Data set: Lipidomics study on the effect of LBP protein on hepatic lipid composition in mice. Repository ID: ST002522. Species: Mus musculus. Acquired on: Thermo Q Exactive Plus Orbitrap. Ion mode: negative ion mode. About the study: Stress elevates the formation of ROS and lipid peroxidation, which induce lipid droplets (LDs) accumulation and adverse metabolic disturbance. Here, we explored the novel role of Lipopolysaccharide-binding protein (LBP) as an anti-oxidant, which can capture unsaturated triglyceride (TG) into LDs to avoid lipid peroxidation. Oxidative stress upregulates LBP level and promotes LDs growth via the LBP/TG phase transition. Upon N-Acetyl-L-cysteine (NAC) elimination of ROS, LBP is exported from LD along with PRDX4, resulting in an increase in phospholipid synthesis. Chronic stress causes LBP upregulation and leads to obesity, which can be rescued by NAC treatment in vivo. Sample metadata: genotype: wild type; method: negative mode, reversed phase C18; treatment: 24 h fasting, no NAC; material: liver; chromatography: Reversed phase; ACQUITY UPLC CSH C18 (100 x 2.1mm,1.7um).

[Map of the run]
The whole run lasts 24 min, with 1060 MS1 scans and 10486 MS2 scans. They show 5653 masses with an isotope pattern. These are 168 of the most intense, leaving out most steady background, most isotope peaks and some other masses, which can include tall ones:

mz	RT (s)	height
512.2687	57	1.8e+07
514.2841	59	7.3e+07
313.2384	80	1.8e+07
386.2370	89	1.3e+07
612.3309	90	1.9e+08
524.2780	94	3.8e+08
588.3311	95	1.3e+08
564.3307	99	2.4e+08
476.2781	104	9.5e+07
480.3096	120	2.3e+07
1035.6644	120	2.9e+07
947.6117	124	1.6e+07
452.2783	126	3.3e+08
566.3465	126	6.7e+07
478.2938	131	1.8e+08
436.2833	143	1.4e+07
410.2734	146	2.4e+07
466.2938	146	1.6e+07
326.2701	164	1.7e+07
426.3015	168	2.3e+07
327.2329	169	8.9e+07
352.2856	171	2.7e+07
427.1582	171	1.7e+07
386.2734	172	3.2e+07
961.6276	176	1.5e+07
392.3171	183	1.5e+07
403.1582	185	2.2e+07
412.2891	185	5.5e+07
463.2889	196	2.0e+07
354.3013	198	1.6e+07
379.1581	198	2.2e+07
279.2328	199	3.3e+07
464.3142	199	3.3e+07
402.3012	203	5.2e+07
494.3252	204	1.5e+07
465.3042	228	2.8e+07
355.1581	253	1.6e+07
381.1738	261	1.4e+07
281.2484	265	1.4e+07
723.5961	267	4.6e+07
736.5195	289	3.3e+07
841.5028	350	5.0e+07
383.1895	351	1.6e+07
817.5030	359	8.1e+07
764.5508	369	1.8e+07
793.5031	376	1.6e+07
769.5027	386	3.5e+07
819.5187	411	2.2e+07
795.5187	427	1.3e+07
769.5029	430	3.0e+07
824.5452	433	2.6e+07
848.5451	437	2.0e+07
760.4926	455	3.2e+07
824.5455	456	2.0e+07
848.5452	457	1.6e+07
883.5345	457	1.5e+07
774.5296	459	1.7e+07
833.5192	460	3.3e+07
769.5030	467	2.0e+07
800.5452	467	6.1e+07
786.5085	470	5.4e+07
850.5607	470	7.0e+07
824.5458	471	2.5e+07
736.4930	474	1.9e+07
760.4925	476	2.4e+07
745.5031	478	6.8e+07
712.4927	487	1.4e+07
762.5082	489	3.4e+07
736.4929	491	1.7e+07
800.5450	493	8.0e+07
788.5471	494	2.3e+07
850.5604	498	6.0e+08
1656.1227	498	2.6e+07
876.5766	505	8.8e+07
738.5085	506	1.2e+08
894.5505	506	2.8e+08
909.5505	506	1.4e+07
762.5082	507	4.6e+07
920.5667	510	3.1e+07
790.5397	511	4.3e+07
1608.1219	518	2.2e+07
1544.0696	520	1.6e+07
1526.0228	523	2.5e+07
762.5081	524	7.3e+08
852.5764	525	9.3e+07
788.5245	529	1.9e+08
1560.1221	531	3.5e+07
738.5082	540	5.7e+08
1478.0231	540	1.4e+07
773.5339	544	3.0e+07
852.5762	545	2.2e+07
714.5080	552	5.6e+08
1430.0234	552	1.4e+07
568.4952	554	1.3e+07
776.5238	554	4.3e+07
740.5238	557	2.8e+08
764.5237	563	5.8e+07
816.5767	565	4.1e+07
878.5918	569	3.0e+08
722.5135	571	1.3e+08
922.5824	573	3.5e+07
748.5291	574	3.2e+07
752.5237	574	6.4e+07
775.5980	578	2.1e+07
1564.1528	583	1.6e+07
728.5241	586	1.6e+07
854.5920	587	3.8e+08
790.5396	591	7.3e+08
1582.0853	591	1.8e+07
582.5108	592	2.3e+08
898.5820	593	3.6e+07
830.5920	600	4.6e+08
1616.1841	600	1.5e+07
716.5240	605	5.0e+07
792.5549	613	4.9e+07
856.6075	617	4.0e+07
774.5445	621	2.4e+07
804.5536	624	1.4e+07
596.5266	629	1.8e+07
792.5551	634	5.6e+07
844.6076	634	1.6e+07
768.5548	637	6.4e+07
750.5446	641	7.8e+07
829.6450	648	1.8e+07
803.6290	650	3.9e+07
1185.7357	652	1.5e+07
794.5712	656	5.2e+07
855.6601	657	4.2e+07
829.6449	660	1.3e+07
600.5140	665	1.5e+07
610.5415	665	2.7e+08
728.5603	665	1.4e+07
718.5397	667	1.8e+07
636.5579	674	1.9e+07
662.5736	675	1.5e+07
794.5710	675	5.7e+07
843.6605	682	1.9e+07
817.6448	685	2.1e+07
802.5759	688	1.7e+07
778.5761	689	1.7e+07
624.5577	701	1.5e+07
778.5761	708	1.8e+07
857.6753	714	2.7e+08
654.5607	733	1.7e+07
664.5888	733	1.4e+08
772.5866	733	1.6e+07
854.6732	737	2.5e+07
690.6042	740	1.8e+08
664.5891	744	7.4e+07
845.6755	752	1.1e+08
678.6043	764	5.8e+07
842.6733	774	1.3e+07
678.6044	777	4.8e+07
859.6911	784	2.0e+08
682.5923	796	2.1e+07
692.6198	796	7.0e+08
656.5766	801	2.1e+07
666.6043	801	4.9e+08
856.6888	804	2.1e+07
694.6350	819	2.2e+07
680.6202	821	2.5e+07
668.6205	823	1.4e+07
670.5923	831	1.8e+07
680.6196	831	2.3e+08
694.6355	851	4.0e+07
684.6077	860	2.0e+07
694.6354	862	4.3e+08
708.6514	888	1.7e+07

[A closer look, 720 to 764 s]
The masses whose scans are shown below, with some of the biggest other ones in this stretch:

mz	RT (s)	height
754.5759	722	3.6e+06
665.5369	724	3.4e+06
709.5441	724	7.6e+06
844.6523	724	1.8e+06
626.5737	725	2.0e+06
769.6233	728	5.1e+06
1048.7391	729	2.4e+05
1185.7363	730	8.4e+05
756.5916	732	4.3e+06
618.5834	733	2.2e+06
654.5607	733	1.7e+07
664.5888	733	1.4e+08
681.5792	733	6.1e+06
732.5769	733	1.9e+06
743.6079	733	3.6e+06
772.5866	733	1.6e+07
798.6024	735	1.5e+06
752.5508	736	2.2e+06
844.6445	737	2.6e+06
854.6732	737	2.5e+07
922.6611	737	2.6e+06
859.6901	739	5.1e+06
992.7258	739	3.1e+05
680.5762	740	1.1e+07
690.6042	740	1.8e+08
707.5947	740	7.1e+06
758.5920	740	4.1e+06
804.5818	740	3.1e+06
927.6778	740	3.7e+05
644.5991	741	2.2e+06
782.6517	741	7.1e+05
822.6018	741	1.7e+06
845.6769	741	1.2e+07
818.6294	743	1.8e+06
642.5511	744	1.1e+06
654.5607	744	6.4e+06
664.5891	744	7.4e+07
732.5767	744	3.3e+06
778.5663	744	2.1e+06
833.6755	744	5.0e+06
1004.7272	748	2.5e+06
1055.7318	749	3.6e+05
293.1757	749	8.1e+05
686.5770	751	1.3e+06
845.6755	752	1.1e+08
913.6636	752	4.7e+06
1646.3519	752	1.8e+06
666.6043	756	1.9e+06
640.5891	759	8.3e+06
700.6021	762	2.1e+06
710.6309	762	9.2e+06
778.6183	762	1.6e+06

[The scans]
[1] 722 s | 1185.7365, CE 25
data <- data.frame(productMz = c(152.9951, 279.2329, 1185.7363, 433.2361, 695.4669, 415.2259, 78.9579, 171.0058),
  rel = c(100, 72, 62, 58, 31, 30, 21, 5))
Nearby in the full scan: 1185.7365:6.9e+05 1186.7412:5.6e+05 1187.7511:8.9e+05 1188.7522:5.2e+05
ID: C63H111O16P2-; most likely C63H112O16P2 as [M-H]-. No structure assigned. Likely class: Glycerophospholipids.
Annotated peaks: m/z 152.9951 C3H6O5P-; m/z 171.0058 C3H8O6P-; m/z 279.2329 C18H31O2-; m/z 415.2259 C21H36O6P-; m/z 433.2361 C21H38O7P-; m/z 695.4669 C39H68O8P-; m/z 1185.7363 precursor
Ranked candidates for C63H112O16P2 [M-H]-: 0.43 CCCCCC=CCC=CCCCCCCCC(=O)OCC(O)COP(=O)(O)OCC(O)COP(=O)(O)OCC(COC(=O)CCCCCCCC=CCC=CCCCCC)OC(=O)CCCCCCCC=CCC=CCCCCC; 0.15 1,2,2'-trilinoleoyl-,1'-monolysocardiolipin, CCCCCC=CCC=CCCCCCCCC(=O)OCC(COP(=O)(O)OCC(O)COP(=O)(O)OCC(CO)OC(=O)CCCCCCCC=CCC=CCCCCC)OC(=O)CCCCCCCC=CCC=CCCCCC; 0.42 something else

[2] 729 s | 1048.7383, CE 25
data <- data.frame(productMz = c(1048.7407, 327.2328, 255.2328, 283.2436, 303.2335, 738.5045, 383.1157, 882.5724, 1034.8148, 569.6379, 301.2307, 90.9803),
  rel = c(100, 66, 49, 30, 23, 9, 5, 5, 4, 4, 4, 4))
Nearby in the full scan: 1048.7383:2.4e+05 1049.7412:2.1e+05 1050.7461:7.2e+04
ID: C63H103NO9P-; most likely C63H104NO9P as [M-H]-. No structure assigned. Likely class: Glycerophospholipids.
Annotated peaks: m/z 255.2328 C16H31O2-; m/z 283.2436 C21H31-; m/z 303.2335 C20H31O2-; m/z 327.2328 C22H31O2-; m/z 1048.7407 precursor
Ranked candidates for C63H104NO9P [M-H]-: 0.20 CCC=CCC=CCC=CCC=CCC=CCC=CCCC(=O)OC(COC(=O)CCCCCCCCCCCCCCC)COP(=O)(O)OCCNC(=O)CCCC=CCC=CCC=CCC=CCCCCC; 0.06 CCC=CCC=CCC=CCC=CCC=CCC=CCCC(=O)NCCOP(=O)(O)OCC(COC(=O)CCCCCCCCCCCCCCC)OC(=O)CCCC=CCC=CCC=CCC=CCCCCC; 0.05 CCC=CCC=CCC=CCC=CCC=CCC=CCCC(=O)OC(COC(=O)CCCC=CCC=CCC=CCC=CCCCCC)COP(=O)(O)OCCNC(=O)CCCCCCCCCCCCCCC; 0.03 CCC=CCC=CCC=CCC=CCC=CCC=CCCC(=O)OCC(COP(=O)(O)OCCNC(=O)CCCCCCCCCCCCCCC)OC(=O)CCCC=CCC=CCC=CCC=CCCCCC; 0.66 something else

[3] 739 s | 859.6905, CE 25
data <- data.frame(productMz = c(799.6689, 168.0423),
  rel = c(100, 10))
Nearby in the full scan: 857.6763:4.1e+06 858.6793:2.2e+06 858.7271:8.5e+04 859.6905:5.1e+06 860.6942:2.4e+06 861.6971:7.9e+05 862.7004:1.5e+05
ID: C48H96N2O8P-; most likely C47H95N2O6P as [M+HCOO]-. No structure assigned.
Annotated peaks: m/z 168.0423 C4H11NO4P-; m/z 799.6689 C46H92N2O6P-

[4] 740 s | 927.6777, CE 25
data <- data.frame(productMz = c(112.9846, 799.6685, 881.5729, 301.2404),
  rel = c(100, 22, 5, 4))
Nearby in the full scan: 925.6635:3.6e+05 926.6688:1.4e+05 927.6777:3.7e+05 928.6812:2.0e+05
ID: Elutes with scan 3, and together they fit one molecule, C47H95N2O6P, as [M+HCOO]- there and [M+HCOO+HCOONa]- here. The ion is then C49H97N2NaO10P-.
Annotated peaks: m/z 112.9846 C2H2NaO4-

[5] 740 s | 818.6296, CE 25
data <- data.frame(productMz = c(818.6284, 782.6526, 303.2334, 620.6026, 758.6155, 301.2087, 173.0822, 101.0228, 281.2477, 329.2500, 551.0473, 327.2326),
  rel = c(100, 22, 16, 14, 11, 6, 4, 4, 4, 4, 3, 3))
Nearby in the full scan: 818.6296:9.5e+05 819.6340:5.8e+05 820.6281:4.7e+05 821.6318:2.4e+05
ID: Best ion formula, uncertain: C45H89NO9P-. A better scan would help confirm this.
Annotated peaks: m/z 173.0822 C8H13O4-; m/z 281.2477 C18H33O2-; m/z 303.2334 C20H31O2-; m/z 327.2326 C22H31O2-; m/z 818.6284 precursor

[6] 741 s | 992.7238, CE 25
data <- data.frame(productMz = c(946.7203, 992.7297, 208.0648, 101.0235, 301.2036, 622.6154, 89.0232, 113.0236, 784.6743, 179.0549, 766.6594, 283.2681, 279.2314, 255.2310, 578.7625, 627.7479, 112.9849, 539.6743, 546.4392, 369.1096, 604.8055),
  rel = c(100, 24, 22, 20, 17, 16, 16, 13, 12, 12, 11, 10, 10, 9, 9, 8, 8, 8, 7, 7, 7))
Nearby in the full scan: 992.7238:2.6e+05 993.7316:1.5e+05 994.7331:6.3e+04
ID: The ion is C53H102NO15-. A better scan would help confirm this.
Annotated peaks: m/z 101.0235 C4H5O3-; m/z 113.0236 C5H5O3-; m/z 301.2036 C19H27NO2-•; m/z 622.6154 C40H80NO3-; m/z 946.7203 C52H100NO13-; m/z 992.7297 precursor

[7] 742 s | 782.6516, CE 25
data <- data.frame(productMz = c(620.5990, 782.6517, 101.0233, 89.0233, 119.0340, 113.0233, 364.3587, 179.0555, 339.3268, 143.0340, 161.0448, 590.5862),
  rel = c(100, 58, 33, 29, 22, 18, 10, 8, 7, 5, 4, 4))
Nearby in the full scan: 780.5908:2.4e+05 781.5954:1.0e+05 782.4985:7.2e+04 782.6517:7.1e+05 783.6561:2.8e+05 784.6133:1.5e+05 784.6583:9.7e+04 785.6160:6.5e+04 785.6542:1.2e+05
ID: Lipid HexCer 40:1;O2 (C46H89NO8, [M-H]-); chains and positions are not fixed.
Annotated peaks: m/z 113.0233 C5H5O3-; m/z 119.0340 C4H7O4-; m/z 143.0340 C6H7O4-; m/z 161.0448 C6H9O5-; m/z 179.0555 C6H11O6-; m/z 339.3268 C22H43O2-; m/z 364.3587 C24H46NO-; m/z 590.5862 C39H76NO2-; m/z 620.5990 C40H78NO3-; m/z 782.6517 precursor

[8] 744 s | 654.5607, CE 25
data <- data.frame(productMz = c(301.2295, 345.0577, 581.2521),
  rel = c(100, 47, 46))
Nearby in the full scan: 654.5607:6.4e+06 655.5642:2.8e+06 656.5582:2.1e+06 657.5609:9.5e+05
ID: Likely the lipid Cer 40:2;O2 (C40H77NO3, [M+Cl]-). This ion alone may not settle the call.
Annotated peaks: m/z 301.2295 C18H34ClO-

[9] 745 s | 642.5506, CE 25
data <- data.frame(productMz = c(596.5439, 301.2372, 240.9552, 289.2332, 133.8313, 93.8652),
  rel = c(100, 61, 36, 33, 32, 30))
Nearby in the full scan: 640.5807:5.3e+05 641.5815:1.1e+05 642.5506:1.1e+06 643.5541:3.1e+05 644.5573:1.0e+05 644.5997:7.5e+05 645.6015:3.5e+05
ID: Likely inorganic or metal-containing ion.

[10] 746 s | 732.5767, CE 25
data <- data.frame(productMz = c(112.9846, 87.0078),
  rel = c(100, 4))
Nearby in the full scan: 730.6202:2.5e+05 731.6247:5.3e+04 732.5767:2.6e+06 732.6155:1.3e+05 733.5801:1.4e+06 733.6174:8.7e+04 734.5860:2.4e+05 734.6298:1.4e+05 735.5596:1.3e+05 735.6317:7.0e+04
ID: Elutes with scan 8, and the two masses fit one molecule, C40H77NO3, as [M+Cl]- there and [M+CF3COO]- here. Tentatively the lipid Cer 40:2;O2 (C40H77NO3, [M+CF3COO]-). This ion alone may not settle the call.
Annotated peaks: m/z 87.0078 C3H3O3-; m/z 112.9846 C2F3O2-

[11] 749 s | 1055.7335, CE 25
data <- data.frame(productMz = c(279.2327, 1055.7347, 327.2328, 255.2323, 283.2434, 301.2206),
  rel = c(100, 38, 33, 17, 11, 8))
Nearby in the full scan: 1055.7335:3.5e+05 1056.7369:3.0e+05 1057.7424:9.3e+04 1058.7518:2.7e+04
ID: C62H104O11P-; most likely C62H105O11P as [M-H]-. No structure assigned. Likely class: Glycerophospholipids.
Annotated peaks: m/z 255.2323 C16H31O2-; m/z 279.2327 C18H31O2-; m/z 283.2434 C21H31-; m/z 327.2328 C22H31O2-; m/z 1055.7347 precursor
Ranked candidates for C62H105O11P [M-H]-: 0.23 CCC=CCC=CCC=CCC=CCC=CCC=CCCC(=O)OC(COC(=O)CCCCCCCC=CCC=CCCCCC)COP(=O)(O)OCC(CO)OC(=O)CCCCCCCCCCCCCCC; 0.19 CCC=CCC=CCC=CCC=CCC=CCC=CCCC(=O)OC(COC(=O)CCCCCCCCCCCCCCC)COP(=O)(O)OCC(CO)OC(=O)CCCCCCCC=CCC=CCCCCC; 0.10 CCC=CCC=CCC=CCC=CCC=CCC=CCCC(=O)OCC(COP(=O)(O)OCC(CO)OC(=O)CCCCCCCCCCCCCCC)OC(=O)CCCCCCCC=CCC=CCCCCC; 0.48 something else

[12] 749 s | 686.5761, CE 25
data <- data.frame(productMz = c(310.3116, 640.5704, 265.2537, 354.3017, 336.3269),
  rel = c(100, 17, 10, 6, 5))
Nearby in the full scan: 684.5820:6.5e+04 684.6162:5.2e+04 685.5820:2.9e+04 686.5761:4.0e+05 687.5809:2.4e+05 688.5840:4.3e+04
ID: Precursor loses CH2O2 to 640.5704. Ranked ion formulas (unconfirmed): C40H80NO5S- 0.16.

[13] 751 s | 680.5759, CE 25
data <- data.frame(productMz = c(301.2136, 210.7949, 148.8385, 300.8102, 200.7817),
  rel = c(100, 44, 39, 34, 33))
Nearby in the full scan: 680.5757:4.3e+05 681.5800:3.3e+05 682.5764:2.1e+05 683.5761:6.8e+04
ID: Likely inorganic or metal-containing ion.

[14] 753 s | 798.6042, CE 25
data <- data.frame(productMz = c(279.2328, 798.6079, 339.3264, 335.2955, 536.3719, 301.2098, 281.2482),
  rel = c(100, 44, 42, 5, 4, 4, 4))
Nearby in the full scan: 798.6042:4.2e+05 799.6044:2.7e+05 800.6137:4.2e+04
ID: phosphatidylethanolamine; PE 18:2_22:0; C45H86NO8P; [M-H]-. Chain lengths come from the fragments; sn-positions and double-bond positions are open.
Annotated peaks: m/z 279.2328 C18H31O2-; m/z 281.2482 C18H33O2-; m/z 335.2955 C22H39O2-; m/z 339.3264 C22H43O2-; m/z 536.3719 C27H55NO7P-; m/z 798.6079 precursor

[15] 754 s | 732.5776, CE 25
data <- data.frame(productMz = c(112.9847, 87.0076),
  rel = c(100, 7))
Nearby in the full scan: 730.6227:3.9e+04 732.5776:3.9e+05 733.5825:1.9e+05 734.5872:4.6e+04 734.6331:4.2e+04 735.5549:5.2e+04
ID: Comes out with scan 8, and together they fit one molecule, C40H77NO3, as [M+Cl]- there and [M+CF3COO]- here. That would make the ion C42H77F3NO5-.
Annotated peaks: m/z 112.9847 C2F3O2-

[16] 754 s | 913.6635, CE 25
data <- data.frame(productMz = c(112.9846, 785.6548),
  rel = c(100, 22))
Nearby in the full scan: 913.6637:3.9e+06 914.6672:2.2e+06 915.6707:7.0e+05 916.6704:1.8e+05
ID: Best ion formula, uncertain: C48H95N2NaO10P-. This ion alone may not settle the call.
Annotated peaks: m/z 112.9846 C2H2NaO4-; m/z 785.6548 C45H90N2O6P-

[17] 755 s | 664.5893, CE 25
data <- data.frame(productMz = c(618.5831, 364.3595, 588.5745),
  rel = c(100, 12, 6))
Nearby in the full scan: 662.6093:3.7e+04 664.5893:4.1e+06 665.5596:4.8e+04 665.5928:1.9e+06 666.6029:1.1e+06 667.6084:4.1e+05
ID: Appears at about the same time as scan 8, and together they fit one molecule, C40H77NO3, as [M+Cl]- there and [M+HCOO]- here. The ion is then C41H78NO5-.
Annotated peaks: m/z 618.5831 C40H76NO3-

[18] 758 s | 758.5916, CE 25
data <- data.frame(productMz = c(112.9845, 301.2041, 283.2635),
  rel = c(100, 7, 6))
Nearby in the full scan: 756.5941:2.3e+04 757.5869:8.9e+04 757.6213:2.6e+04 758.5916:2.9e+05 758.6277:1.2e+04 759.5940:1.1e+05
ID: Best ion formula, uncertain: C44H81NNaO7-. This ion alone may not settle the call.
Annotated peaks: m/z 112.9845 C2H2NaO4-; m/z 283.2635 C18H35O2-

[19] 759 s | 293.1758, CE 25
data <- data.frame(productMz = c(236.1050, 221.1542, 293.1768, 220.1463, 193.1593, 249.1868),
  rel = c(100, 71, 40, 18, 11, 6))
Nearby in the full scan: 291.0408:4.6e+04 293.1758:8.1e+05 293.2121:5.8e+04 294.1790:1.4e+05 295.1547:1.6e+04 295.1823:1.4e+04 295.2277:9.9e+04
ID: The ion is C17H25O4-.
Annotated peaks: m/z 193.1593 C13H21O-; m/z 220.1463 C14H20O2-•; m/z 221.1542 C14H21O2-; m/z 236.1050 C13H16O4-•; m/z 249.1868 C16H25O2-; m/z 293.1768 precursor

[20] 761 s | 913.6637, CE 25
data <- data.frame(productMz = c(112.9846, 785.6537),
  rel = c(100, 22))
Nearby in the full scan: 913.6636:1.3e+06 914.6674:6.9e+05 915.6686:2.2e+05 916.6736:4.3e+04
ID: Best ion formula, uncertain: C48H95N2NaO10P-. This ion alone may not settle the call.
Annotated peaks: m/z 112.9846 C2H2NaO4-; m/z 785.6537 C45H90N2O6P-

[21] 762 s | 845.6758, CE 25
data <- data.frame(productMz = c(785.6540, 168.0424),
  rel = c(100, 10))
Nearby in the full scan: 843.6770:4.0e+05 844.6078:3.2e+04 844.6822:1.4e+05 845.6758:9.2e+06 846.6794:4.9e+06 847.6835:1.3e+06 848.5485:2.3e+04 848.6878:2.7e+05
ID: C47H94N2O8P-; most likely C46H93N2O6P as [M+HCOO]-. No structure assigned.
Annotated peaks: m/z 168.0424 C4H11NO4P-; m/z 785.6540 C45H90N2O6P-

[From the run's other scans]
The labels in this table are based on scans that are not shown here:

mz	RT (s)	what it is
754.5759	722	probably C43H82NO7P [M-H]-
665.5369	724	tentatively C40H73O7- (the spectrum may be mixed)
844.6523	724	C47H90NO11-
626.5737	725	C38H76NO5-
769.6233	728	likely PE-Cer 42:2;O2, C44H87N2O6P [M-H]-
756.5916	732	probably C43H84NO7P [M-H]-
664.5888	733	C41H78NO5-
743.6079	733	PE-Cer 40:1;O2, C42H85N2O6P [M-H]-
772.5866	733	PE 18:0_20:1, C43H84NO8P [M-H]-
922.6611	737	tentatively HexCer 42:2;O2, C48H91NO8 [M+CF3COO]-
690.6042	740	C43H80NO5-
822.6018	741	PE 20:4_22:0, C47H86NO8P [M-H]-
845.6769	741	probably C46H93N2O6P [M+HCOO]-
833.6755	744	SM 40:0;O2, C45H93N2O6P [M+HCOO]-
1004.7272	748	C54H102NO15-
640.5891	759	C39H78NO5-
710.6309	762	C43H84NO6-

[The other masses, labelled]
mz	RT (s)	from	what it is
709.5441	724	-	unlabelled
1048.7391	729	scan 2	probably C63H104NO9P [M-H]-
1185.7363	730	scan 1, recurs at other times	probably C63H112O16P2 [M-H]- (perhaps background, or a peak's tail)
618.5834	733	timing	probably [M-H]- of the molecule that gives 664.5888 (C40H77NO3)
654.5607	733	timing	probably [M+Cl]- of the molecule that gives 664.5888 (C40H77NO3)
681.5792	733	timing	probably [M+NO3]- of the molecule that gives 664.5888 (C40H77NO3)
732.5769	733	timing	probably [M+HCOO+HCOONa]- of the molecule that gives 664.5888 (C40H77NO3)
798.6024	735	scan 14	PE 18:2_22:0, C45H86NO8P [M-H]-
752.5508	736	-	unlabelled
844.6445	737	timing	probably [M+Cl]- of the molecule that gives 922.6611 (tentatively HexCer 42:2;O2)
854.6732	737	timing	probably [M+HCOO]- of the molecule that gives 922.6611 (tentatively HexCer 42:2;O2)
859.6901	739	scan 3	probably C47H95N2O6P [M+HCOO]-
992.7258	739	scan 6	probably C53H102NO15-
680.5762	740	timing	probably [M+Cl]- of the molecule that gives 690.6042 (C42H79NO3)
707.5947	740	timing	probably [M+NO3]- of the molecule that gives 690.6042 (C42H79NO3)
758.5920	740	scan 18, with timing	probably [M+HCOO+HCOONa]- of the molecule that gives 690.6042 (C42H79NO3)
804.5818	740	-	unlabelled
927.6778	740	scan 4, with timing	probably [M+HCOO+HCOONa]- of the molecule that gives 859.6901 (C47H95N2O6P)
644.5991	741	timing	probably [M-H]- of the molecule that gives 690.6042 (C42H79NO3)
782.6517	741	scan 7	HexCer 40:1;O2, C46H89NO8 [M-H]-
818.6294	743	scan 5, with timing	tentatively C45H89NO9P-, though it may just be [M+Cl]- of the molecule that gives 782.6517 (HexCer 40:1;O2)
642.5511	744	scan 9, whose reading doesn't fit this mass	unlabelled
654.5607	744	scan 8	likely Cer 40:2;O2, C40H77NO3 [M+Cl]-
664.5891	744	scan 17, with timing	probably [M+HCOO]- of the molecule that gives 654.5607 (likely Cer 40:2;O2)
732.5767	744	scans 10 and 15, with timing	probably [M+CF3COO]- of the molecule that gives 654.5607 (likely Cer 40:2;O2)
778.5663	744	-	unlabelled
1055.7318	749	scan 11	probably C62H105O11P [M-H]-
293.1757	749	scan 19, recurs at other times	C17H25O4- (perhaps background, or a peak's tail)
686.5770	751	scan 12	unlabelled
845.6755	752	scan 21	probably C46H93N2O6P [M+HCOO]-
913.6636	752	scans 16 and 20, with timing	probably [M+HCOO+HCOONa]- of the molecule that gives 845.6755 (C46H93N2O6P)
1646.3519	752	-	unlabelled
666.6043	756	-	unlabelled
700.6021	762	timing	probably [M+Cl]- of the molecule that gives 710.6309 (C42H83NO4)
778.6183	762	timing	probably [M+HCOO+HCOONa]- of the molecule that gives 710.6309 (C42H83NO4)

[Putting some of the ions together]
- At 733 s, 5 masses probably come from one molecule, C40H77NO3: 664.5888 [M+HCOO]-, 618.5834 [M-H]-, 654.5607 [M+Cl]-, 681.5792 [M+NO3]- and 732.5769 [M+HCOO+HCOONa]-.
- At 737 s, 3 masses probably come from one molecule, tentatively HexCer 42:2;O2 (C48H91NO8): 922.6611 [M+CF3COO]-, 854.6732 [M+HCOO]- and 844.6445 [M+Cl]-.
- At 739 s, 2 masses probably come from one molecule, C47H95N2O6P: 859.6901 [M+HCOO]- and 927.6778 [M+HCOO+HCOONa]-.
- At 740 s, 5 masses probably come from one molecule, C42H79NO3: 690.6042 [M+HCOO]-, 644.5991 [M-H]-, 680.5762 [M+Cl]-, 707.5947 [M+NO3]- and 758.5920 [M+HCOO+HCOONa]-.
- At 744 s, 3 masses probably come from one molecule, likely Cer 40:2;O2 (C40H77NO3): 654.5607 [M+Cl]-, 664.5891 [M+HCOO]- and 732.5767 [M+CF3COO]-.
- At 752 s, 2 masses probably come from one molecule, C46H93N2O6P: 845.6755 [M+HCOO]- and 913.6636 [M+HCOO+HCOONa]-.
- At 762 s, 3 masses probably come from one molecule, C42H83NO4: 710.6309 [M+HCOO]-, 700.6021 [M+Cl]- and 778.6183 [M+HCOO+HCOONa]-.